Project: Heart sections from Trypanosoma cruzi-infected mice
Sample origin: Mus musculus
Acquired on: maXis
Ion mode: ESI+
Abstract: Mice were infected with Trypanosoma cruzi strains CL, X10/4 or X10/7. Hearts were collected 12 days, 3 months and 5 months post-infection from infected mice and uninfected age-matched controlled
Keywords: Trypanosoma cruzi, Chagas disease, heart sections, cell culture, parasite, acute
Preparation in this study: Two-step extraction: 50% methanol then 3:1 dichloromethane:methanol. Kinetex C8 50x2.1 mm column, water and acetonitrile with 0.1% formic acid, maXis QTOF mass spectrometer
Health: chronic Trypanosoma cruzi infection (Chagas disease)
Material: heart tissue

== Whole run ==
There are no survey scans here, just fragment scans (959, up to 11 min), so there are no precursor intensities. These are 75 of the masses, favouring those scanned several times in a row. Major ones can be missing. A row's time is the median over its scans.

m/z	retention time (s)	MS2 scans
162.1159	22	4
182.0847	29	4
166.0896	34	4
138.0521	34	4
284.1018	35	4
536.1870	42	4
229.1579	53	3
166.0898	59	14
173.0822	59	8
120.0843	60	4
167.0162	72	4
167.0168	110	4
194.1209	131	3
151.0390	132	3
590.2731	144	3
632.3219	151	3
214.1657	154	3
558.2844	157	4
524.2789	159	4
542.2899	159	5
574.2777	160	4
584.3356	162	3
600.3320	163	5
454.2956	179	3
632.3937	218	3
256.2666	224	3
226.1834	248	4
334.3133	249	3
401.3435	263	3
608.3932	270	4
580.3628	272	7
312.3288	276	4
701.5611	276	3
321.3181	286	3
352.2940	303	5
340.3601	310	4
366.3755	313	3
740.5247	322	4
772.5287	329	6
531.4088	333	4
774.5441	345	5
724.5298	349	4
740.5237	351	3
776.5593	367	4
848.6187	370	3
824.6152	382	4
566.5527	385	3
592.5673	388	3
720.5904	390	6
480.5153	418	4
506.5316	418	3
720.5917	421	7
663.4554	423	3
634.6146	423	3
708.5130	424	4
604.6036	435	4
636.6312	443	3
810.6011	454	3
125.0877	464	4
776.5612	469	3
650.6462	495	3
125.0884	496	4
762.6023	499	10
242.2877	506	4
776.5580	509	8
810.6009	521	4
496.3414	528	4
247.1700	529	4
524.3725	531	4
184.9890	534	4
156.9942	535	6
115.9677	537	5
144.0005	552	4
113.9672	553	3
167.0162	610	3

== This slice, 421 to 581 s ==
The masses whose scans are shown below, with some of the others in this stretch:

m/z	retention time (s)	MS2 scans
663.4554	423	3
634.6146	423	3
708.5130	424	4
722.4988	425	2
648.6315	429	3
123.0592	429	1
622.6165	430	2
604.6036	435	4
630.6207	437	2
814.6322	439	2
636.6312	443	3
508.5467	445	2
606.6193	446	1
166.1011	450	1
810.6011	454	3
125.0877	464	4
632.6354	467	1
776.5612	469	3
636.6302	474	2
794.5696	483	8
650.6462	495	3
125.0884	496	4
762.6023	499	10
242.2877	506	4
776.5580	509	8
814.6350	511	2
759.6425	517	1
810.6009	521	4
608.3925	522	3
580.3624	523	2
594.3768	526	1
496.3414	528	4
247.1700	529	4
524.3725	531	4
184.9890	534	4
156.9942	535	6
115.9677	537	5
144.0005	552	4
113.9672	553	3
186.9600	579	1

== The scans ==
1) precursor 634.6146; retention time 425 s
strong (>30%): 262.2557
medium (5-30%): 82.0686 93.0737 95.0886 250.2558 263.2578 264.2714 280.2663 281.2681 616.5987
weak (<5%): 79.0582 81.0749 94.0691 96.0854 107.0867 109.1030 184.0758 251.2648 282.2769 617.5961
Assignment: Ion formula C41H80NO3+; adduct and structure open. A better scan would help confirm this. Much of the strong signal is not assigned to this ion.

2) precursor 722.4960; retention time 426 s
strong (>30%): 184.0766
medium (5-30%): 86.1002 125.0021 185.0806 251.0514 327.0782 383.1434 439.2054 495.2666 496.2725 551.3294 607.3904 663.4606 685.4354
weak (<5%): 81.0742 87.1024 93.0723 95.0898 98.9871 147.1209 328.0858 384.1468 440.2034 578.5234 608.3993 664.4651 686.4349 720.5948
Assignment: Probably PC 29:1;O2, C37H72NO10P, as [M+H]+. Confidence 0.84.
Assigned peaks: m/z 439.2054 C19H36O9P+; m/z 551.3294 C27H52O9P+; m/z 663.4606 C35H68O9P+ loss of C2H5NO

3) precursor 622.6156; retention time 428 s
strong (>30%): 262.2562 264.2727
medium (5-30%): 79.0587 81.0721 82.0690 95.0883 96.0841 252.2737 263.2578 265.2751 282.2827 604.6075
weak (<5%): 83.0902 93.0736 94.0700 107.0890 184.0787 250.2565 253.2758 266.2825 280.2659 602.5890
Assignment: Ion formula probably C40H80NO3+. A better scan would help confirm this. Much of the strong signal is not assigned to this ion.

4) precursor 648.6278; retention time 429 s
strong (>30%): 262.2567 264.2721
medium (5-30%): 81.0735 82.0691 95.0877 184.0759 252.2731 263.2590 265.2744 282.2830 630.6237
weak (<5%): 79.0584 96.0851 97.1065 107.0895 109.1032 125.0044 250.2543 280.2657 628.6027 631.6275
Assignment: Ion formula C42H82NO3+; adduct and structure open. A better scan would help confirm this. Much of the strong signal is not assigned to this ion.

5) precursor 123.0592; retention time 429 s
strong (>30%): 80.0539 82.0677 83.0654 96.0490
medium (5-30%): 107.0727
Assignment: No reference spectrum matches. No confident formula. Precursor loses HCN to 96.0490, HNCO to 80.0539.

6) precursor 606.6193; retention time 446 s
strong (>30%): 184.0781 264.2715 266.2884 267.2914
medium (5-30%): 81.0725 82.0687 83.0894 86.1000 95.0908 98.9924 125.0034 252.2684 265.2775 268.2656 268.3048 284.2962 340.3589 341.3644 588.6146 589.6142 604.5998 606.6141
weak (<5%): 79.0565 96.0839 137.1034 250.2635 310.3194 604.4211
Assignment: Ion formula probably C40H80NO2+. A better scan would help confirm this. Much of the strong signal is not assigned to this ion.

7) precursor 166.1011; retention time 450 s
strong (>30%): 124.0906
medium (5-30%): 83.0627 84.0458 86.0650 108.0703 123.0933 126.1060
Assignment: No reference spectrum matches. No confident formula. Precursor loses C2H2O to 124.0906.

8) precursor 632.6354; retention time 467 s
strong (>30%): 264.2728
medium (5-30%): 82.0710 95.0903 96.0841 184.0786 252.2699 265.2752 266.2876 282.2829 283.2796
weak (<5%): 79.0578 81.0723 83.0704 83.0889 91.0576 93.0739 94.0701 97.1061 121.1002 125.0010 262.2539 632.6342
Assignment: Ion formula probably C42H82NO2+. This ion alone may not settle the call. Much of the strong signal is not assigned to this ion.

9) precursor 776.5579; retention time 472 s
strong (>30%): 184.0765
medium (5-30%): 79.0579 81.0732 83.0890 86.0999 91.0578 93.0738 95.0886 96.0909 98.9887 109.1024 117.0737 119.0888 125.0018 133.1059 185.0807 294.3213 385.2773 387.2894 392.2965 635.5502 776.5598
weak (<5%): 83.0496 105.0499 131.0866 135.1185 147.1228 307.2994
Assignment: Ion formula probably C45H79NO7P+. A better scan would help confirm this. Confidence 0.73.
Assigned peaks: m/z 83.0496 C5H7O+; m/z 109.1024 C8H13+; m/z 131.0866 C10H11+; m/z 307.2994 C21H39O+; m/z 387.2894 C25H39O3+; m/z 392.2965 C27H38NO+; m/z 635.5502 C40H76O3P+; m/z 776.5598 C45H79NO7P+ precursor

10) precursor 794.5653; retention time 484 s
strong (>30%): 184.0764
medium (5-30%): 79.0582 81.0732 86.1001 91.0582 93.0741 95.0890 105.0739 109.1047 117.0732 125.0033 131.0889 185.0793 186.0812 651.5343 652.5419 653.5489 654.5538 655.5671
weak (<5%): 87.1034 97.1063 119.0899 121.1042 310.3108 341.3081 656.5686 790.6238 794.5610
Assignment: Ion formula probably C45H81NO8P+. Confidence 0.74. Likely class: Glycerophospholipids.
Assigned peaks: m/z 310.3108 C20H40NO+; m/z 652.5419 C39H75NO4P+; m/z 655.5671 C43H75O4+; m/z 794.5610 C45H81NO8P+ precursor

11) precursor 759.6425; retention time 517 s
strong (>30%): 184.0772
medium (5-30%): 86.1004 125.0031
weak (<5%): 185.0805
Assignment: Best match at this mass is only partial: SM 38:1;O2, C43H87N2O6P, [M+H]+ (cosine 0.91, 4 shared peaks). No confident formula.

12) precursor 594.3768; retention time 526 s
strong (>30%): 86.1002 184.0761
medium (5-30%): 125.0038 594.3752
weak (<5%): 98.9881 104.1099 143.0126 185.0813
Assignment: Probably PC 21:1;O, C29H57NO9P, as [M]+. Confidence 0.84.

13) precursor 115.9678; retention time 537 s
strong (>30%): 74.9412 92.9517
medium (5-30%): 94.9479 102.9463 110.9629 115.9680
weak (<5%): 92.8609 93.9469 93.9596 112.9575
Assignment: Reads as inorganic or metal-containing ion. Confidence 0.80.

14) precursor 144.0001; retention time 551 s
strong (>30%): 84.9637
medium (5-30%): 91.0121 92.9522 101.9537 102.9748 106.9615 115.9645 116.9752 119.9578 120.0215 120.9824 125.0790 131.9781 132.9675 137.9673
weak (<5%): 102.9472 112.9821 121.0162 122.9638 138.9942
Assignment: Reads as inorganic or metal-containing ion. A better scan would help confirm this. Confidence 0.69.

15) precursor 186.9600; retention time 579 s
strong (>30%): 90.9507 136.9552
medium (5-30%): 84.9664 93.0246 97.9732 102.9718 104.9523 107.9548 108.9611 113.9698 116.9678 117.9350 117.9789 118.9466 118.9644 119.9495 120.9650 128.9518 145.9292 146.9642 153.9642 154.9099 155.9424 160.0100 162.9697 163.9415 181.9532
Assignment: Reads as inorganic or metal-containing ion. A better scan would help confirm this. Confidence 0.75.

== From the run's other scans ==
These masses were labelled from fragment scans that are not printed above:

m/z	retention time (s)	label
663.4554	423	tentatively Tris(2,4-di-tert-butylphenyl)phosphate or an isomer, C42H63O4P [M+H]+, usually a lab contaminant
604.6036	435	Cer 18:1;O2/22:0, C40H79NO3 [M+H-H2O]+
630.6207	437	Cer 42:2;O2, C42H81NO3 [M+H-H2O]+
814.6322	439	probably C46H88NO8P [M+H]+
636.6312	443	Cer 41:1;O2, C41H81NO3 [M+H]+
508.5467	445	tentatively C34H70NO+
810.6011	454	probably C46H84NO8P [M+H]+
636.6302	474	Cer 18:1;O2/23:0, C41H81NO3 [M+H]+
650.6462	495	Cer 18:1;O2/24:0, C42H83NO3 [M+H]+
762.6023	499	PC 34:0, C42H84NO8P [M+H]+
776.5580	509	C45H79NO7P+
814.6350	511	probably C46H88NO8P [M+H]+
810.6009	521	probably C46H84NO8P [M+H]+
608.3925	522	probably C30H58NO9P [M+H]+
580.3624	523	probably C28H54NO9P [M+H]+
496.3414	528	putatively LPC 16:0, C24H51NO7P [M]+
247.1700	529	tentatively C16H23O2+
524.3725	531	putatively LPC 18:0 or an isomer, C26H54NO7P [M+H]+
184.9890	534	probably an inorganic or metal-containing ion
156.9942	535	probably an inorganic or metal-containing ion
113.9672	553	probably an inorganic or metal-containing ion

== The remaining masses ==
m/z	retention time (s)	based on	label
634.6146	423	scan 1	probably C41H80NO3+ (the spectrum may be mixed)
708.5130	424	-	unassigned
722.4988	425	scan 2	likely PC 29:1;O2, C37H72NO10P [M+H]+
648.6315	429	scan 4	probably C42H82NO3+ (the spectrum may be mixed)
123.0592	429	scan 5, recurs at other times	unassigned (perhaps background, or a peak's tail)
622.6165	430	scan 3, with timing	probably [M+H]+ of the molecule that gives 604.6036 (Cer 18:1;O2/22:0)
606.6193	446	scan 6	tentatively C40H80NO2+ (the spectrum may be mixed)
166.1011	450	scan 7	unassigned
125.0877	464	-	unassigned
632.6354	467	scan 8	tentatively C42H82NO2+ (the spectrum may be mixed)
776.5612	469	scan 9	tentatively C45H79NO7P+
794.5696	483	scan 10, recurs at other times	tentatively C45H81NO8P+ (perhaps background, or a peak's tail)
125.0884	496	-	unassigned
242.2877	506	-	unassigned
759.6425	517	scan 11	unassigned
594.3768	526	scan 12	likely PC 21:1;O, C29H57NO9P [M]+
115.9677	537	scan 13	probably an inorganic or metal-containing ion
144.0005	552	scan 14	probably an inorganic or metal-containing ion
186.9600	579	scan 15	probably an inorganic or metal-containing ion

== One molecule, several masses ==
- At 435 s, 2 masses probably come from one molecule, Cer 18:1;O2/22:0 (C40H79NO3): 604.6036 [M+H-H2O]+ and 622.6165 [M+H]+.